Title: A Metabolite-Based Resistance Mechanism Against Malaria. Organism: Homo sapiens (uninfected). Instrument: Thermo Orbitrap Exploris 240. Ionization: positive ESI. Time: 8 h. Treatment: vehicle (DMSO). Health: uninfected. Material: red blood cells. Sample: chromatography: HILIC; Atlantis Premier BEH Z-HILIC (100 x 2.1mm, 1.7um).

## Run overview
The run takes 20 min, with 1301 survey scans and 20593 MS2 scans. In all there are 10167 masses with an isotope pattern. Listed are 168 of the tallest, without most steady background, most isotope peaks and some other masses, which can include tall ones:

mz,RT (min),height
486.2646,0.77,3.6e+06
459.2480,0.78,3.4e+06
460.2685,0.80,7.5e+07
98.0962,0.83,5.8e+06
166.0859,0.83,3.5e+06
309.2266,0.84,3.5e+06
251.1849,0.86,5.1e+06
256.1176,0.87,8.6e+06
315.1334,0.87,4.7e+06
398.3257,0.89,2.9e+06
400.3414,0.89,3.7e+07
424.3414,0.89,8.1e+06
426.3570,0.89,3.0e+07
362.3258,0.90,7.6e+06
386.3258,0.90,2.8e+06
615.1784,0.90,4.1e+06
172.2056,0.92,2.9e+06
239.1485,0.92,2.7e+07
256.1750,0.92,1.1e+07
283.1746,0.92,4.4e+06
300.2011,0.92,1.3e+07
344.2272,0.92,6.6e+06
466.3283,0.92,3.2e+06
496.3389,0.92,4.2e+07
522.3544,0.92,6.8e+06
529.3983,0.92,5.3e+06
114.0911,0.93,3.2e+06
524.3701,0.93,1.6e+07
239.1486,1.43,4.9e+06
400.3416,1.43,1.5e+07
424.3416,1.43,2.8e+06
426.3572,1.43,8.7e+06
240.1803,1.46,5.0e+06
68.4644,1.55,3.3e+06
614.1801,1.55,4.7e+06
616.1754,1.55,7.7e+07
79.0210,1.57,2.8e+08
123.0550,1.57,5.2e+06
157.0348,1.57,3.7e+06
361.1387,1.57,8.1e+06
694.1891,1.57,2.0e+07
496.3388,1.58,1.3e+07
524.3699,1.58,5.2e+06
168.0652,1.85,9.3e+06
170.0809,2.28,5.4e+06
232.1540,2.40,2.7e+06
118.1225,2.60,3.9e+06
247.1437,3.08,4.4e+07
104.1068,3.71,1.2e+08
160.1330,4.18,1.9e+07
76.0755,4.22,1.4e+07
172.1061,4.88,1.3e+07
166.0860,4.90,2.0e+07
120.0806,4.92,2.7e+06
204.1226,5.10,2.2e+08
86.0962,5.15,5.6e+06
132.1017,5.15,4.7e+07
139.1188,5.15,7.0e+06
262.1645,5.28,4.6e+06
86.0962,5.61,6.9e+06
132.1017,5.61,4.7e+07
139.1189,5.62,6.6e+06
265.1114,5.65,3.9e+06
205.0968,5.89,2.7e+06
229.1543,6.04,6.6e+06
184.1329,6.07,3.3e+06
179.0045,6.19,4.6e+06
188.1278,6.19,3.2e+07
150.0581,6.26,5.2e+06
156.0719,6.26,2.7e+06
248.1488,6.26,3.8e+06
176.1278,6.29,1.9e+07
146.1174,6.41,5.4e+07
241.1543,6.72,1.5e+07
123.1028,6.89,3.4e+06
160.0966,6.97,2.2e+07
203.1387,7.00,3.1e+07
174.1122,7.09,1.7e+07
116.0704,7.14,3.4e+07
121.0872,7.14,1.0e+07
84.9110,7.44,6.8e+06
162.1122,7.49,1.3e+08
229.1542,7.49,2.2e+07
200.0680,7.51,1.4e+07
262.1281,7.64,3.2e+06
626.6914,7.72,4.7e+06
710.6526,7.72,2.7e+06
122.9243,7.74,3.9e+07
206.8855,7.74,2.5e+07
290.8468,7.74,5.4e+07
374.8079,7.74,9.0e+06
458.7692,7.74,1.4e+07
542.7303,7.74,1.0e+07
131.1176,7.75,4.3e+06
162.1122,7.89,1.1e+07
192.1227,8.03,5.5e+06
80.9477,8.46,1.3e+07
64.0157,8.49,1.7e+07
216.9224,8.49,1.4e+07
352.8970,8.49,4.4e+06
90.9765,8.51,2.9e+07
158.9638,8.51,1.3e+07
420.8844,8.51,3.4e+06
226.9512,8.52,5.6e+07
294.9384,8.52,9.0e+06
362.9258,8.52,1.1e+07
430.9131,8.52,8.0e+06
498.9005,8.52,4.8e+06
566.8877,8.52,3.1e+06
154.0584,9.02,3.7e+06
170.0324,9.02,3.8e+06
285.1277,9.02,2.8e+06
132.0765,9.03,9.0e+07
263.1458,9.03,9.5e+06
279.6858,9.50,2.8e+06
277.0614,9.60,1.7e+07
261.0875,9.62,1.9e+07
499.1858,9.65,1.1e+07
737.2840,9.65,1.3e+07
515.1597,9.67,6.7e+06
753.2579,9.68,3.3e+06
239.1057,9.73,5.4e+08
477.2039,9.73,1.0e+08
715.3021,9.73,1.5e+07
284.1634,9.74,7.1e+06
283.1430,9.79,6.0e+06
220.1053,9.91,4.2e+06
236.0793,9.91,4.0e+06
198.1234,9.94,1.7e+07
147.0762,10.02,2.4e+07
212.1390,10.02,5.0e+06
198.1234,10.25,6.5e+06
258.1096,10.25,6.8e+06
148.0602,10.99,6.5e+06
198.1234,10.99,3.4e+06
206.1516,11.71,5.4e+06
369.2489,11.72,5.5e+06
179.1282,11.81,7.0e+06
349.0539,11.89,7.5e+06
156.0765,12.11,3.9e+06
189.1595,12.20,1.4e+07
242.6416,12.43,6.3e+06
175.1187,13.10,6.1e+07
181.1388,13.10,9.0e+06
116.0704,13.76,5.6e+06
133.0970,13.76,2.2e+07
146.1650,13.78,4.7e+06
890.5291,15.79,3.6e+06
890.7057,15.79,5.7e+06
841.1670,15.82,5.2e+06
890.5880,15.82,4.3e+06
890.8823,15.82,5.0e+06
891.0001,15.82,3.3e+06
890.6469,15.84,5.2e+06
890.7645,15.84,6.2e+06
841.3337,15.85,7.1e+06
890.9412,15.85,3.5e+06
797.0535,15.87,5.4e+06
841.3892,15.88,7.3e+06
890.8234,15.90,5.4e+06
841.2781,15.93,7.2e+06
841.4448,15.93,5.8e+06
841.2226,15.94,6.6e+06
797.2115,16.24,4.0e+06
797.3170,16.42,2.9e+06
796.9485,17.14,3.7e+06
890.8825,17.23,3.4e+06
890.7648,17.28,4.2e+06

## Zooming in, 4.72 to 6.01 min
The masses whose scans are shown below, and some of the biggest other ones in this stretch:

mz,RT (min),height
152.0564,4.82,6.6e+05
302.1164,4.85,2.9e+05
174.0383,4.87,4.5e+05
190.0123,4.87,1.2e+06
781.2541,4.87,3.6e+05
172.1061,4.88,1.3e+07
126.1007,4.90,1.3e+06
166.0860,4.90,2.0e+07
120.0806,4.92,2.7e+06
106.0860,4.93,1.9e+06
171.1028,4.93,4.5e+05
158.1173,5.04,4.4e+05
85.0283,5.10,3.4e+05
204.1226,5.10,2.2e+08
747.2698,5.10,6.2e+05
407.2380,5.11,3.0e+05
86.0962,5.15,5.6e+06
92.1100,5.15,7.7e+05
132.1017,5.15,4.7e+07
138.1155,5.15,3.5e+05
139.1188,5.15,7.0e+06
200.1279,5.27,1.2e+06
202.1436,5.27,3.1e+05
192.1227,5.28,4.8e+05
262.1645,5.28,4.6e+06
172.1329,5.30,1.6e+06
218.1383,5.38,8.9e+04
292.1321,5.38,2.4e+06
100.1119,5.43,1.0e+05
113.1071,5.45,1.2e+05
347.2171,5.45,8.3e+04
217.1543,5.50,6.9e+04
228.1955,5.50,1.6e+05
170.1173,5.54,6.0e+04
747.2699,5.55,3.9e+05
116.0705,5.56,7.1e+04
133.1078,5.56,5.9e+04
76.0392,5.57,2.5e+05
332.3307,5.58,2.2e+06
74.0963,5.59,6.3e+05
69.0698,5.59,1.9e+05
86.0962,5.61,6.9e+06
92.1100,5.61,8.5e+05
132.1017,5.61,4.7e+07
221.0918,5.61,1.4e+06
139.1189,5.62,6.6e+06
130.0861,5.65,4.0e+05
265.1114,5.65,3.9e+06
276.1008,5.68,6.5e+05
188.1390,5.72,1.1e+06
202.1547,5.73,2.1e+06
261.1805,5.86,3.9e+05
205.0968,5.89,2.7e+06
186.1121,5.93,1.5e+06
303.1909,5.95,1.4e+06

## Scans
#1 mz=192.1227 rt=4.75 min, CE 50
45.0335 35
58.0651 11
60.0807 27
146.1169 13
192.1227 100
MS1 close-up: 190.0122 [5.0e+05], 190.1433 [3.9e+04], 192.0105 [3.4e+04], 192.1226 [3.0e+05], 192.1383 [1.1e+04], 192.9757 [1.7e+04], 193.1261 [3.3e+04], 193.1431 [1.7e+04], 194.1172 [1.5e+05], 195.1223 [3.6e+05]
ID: Composition C8H18NO4+; not identified further. Confidence 1.00.
Assigned peaks:
- 45.0335 = C2H5O+
- 58.0651 = C3H8N+
- 60.0807 = C3H10N+
- 146.1169 = C7H16NO2+
- 192.1227 = C8H18NO4+ (precursor)

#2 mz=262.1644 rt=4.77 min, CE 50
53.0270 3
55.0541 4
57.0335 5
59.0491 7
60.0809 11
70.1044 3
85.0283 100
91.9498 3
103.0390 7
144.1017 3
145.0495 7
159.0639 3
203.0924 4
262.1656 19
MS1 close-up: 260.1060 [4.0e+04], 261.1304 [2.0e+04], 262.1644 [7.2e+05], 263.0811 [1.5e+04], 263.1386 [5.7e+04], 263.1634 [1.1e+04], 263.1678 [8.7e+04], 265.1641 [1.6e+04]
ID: Lipid: CAR 5:0;O (C12H23NO5, [M+H]+).
Assigned peaks:
- 55.0541 = C4H7+
- 57.0335 = C3H5O+
- 59.0491 = C3H7O+
- 60.0809 = C3H10N+
- 85.0283 = C4H5O2+
- 103.0390 = C4H7O3+
- 145.0495 = C6H9O4+
- 262.1656 = C12H24NO5+ (precursor)

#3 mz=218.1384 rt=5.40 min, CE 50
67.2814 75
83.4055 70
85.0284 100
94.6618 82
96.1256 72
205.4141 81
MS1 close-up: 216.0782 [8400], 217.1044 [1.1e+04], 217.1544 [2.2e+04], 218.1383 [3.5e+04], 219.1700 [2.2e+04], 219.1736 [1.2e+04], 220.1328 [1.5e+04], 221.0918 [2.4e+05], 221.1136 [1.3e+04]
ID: Composition C10H20NO4+; not identified further. This ion alone may not settle the call. Much of the strong signal is not assigned to this ion.

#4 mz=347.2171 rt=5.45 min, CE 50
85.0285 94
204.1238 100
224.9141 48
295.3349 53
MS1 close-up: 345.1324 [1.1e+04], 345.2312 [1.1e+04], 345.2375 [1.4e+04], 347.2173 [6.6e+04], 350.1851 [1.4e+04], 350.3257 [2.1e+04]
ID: Composition C16H31N2O6+; not identified further. Confidence 0.94.
Assigned peaks:
- 85.0285 = C4H5O2+
- 204.1238 = C9H18NO4+

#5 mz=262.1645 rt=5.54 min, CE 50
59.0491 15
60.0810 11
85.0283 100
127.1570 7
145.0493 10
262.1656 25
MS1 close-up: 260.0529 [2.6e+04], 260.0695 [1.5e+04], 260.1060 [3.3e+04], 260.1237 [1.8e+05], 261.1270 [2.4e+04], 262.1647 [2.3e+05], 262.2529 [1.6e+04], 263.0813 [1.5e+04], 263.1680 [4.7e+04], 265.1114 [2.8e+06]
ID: Level 3: CAR 5:0;O | C12H23NO5 | [M+H]+. Only the carbons, unsaturation and extra oxygens of the chain are known.
Assigned peaks:
- 59.0491 = C3H7O+
- 60.0810 = C3H10N+
- 85.0283 = C4H5O2+
- 145.0493 = C6H9O4+
- 262.1656 = C12H24NO5+ (precursor)

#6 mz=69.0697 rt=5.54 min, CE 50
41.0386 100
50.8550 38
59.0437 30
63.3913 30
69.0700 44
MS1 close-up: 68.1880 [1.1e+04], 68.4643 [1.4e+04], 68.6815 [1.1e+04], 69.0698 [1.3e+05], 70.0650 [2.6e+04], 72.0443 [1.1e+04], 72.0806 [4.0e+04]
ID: Ion formula probably C5H9+. Possibly formed in the source. Confidence 0.81.
Assigned peaks:
- 41.0386 = C3H5+
- 69.0700 = C5H9+ (precursor)

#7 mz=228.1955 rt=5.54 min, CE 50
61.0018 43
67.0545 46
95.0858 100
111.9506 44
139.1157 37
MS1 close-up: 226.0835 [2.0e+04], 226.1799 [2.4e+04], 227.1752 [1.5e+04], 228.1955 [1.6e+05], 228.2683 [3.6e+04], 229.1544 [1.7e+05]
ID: Composition C13H26NO2+; not identified further. Confidence 0.98.
Assigned peaks:
- 67.0545 = C5H7+
- 95.0858 = C7H11+

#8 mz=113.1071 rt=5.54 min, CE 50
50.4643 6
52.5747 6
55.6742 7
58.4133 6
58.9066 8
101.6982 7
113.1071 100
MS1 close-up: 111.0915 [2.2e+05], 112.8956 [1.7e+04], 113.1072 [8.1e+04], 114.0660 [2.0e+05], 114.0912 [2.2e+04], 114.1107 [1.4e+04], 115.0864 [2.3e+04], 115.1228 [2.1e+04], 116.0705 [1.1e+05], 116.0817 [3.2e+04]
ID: Composition C6H13N2+; not identified further. A better scan would help confirm this.

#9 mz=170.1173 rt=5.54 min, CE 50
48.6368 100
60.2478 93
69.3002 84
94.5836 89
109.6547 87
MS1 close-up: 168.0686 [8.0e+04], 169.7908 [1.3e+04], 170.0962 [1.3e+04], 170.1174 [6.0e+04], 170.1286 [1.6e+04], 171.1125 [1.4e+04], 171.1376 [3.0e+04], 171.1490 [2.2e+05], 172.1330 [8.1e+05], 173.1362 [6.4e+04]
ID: Ion formula probably C9H16NO2+. A better scan would help confirm this. Much of the strong signal is not assigned to this ion.

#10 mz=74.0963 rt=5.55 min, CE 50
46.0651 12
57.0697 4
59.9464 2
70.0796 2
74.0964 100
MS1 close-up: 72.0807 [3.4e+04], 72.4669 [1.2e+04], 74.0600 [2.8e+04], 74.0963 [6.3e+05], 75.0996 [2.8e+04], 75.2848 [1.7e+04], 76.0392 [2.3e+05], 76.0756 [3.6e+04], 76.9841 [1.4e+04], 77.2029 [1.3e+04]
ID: Composition C4H12N+; not identified further. Confidence 1.00. Likely class: Organonitrogen compounds.
Assigned peaks:
- 46.0651 = C2H8N+
- 57.0697 = C4H9+
- 74.0964 = C4H12N+ (precursor)

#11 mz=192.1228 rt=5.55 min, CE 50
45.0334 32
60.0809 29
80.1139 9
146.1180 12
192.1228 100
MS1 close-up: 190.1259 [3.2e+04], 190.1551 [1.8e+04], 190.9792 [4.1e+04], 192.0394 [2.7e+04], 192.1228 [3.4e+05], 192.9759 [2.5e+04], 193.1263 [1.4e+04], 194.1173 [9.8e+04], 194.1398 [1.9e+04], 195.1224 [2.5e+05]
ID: Composition C8H18NO4+; not identified further. Confidence 0.98.
Assigned peaks:
- 45.0334 = C2H5O+
- 60.0809 = C3H10N+
- 146.1180 = C7H16NO2+
- 192.1228 = C8H18NO4+ (precursor)

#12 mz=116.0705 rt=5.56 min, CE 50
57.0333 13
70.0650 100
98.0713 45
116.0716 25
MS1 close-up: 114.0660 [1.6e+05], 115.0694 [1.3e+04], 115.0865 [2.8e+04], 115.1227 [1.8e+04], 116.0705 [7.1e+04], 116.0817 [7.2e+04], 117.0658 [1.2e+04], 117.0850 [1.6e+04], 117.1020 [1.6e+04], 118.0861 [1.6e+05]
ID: Likely formula C5H9NO2 ([M+H]+, ion C5H10NO2+). Confidence 0.83. Likely class: Carboxylic acids and derivatives. The spectrum may be mixed.
Ranked candidates for C5H9NO2 [M+H]+:
- Proline, O=C(O)C1CCCN1 37%
- Allylglycine, C=CCC(N)C(=O)O 4%
- none of these 59%
Assigned peaks:
- 57.0333 = C3H5O+
- 70.0650 = C4H8N+
- 116.0716 = C5H10NO2+ (precursor)

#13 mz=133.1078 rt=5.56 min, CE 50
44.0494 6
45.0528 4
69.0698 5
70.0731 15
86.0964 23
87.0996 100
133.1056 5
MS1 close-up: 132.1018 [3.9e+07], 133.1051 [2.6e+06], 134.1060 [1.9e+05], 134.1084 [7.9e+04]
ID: Small ions: 86.0964 C5H12N+, 44.0494 C2H6N+. Possible markers: 86.0964 (leucine or isoleucine immonium).

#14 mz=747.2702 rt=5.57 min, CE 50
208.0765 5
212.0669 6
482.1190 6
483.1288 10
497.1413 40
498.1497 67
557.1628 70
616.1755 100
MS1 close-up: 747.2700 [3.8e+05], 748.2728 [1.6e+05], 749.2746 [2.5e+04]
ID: Formula candidates: C34H43N4O15+ 0.10.

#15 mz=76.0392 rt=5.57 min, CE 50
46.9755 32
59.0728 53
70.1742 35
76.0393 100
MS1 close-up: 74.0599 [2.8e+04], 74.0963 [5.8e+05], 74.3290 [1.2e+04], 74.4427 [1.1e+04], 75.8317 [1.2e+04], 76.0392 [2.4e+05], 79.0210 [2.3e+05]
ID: Composition C2H6NO2+; not identified further. A better scan would help confirm this.

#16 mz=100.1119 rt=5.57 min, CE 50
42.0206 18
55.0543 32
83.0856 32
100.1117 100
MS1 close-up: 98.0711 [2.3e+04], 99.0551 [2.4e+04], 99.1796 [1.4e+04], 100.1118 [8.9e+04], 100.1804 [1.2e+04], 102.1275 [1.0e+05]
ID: Composition C6H14N+; not identified further. Confidence 1.00.
Assigned peaks:
- 55.0543 = C4H7+
- 83.0856 = C6H11+
- 100.1117 = C6H14N+ (precursor)

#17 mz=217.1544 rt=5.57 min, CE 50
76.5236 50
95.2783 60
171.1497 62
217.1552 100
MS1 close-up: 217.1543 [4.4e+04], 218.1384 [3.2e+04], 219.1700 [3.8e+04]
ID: Composition C10H21N2O3+; not identified further. A better scan would help confirm this.

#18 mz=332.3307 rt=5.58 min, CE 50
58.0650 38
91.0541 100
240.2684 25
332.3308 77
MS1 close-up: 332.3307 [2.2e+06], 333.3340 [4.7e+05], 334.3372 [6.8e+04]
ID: [M]+ of C23H42N: Benzyl-dimethyl-tetradecylammonium, CCCCCCCCCCCCCC[N+](C)(C)Cc1ccccc1, or an isomer much like it. Confidence 0.97. Likely class: Benzene and substituted derivatives.
Assigned peaks:
- 58.0650 = C3H8N+
- 91.0541 = C7H7+
- 240.2684 = C16H34N+
- 332.3308 = C23H42N+ (precursor)

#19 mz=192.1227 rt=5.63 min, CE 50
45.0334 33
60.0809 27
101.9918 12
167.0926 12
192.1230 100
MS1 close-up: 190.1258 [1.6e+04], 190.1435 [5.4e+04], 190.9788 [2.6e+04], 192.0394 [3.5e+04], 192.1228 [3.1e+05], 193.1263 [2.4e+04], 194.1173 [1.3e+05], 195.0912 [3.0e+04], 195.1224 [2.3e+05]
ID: Composition C8H18NO4+; not identified further. Confidence 1.00.
Assigned peaks:
- 45.0334 = C2H5O+
- 60.0809 = C3H10N+
- 192.1230 = C8H18NO4+ (precursor)

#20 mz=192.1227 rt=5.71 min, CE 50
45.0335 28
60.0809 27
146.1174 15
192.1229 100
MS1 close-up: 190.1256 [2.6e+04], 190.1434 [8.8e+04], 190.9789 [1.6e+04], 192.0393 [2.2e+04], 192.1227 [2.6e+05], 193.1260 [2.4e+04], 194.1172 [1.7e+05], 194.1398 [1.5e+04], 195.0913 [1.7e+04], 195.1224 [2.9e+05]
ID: Composition C8H18NO4+; not identified further. Confidence 1.00.
Assigned peaks:
- 45.0335 = C2H5O+
- 60.0809 = C3H10N+
- 146.1174 = C7H16NO2+
- 192.1229 = C8H18NO4+ (precursor)

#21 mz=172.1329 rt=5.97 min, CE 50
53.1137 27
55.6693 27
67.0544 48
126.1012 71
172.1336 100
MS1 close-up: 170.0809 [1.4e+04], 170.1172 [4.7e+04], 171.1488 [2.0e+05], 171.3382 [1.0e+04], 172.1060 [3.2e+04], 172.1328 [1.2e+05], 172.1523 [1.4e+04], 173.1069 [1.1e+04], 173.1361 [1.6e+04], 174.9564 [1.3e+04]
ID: Composition C9H18NO2+; not identified further. A better scan would help confirm this.

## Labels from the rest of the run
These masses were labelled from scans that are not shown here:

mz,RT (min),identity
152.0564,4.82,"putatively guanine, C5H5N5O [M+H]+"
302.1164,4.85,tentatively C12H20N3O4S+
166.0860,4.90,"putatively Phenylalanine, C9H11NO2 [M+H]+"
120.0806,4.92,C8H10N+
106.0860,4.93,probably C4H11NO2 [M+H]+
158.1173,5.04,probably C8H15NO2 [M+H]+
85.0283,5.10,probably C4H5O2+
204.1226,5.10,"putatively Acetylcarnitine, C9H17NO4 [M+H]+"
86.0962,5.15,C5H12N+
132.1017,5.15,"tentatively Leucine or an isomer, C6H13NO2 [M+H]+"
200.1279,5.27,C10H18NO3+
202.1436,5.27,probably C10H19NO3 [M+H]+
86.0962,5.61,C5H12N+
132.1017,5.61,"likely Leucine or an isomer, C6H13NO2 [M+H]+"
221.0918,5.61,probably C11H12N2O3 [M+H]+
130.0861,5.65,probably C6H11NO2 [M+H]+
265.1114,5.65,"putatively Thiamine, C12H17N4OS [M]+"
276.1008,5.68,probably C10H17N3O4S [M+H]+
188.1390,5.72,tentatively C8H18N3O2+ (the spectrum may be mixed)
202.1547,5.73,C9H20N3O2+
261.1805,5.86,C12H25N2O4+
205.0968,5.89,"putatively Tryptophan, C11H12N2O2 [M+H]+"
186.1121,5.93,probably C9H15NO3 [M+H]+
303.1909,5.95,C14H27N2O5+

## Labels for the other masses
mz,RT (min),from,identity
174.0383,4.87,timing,probably [M+Na]+ of the molecule that gives 152.0564 (putatively guanine)
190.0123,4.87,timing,probably [M+K]+ of the molecule that gives 152.0564 (putatively guanine)
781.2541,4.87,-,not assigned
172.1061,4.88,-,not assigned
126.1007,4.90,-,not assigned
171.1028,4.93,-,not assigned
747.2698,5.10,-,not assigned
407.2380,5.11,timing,probably [2M+H]+ of the molecule that gives 204.1226 (putatively Acetylcarnitine)
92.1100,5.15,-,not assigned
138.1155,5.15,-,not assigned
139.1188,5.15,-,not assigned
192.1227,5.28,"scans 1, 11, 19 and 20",C8H18NO4+
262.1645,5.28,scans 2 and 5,"CAR 5:0;O, C12H23NO5 [M+H]+"
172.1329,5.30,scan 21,probably C9H18NO2+
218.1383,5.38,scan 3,probably C10H20NO4+ (the spectrum may be mixed)
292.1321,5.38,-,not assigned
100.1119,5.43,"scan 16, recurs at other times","C6H14N+ (perhaps background, or a peak's tail)"
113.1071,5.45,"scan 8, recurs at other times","probably C6H13N2+ (perhaps background, or a peak's tail)"
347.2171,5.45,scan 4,C16H31N2O6+
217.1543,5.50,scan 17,probably C10H21N2O3+
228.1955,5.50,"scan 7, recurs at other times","C13H26NO2+ (perhaps background, or a peak's tail)"
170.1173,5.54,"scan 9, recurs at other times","tentatively C9H16NO2+ (the spectrum may be mixed) (perhaps background, or a peak's tail)"
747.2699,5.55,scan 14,not assigned
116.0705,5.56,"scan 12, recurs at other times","probably C5H9NO2 [M+H]+ (the spectrum may be mixed) (perhaps background, or a peak's tail)"
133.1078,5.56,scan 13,not assigned
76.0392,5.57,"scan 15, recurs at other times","probably C2H6NO2+ (perhaps background, or a peak's tail)"
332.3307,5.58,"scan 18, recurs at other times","Benzyl-dimethyl-tetradecylammonium or an isomer, C23H42N [M]+, usually a lab contaminant (perhaps background, or a peak's tail)"
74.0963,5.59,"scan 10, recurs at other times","C4H12N+ (perhaps background, or a peak's tail)"
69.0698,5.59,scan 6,tentatively C5H9+
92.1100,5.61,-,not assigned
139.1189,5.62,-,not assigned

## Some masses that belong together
- At 4.82 min, 3 masses probably come from one molecule, putatively guanine (C5H5N5O): 152.0564 [M+H]+, 174.0383 [M+Na]+ and 190.0123 [M+K]+.
- At 5.10 min, 2 masses probably come from one molecule, putatively Acetylcarnitine (C9H17NO4): 204.1226 [M+H]+ and 407.2380 [2M+H]+.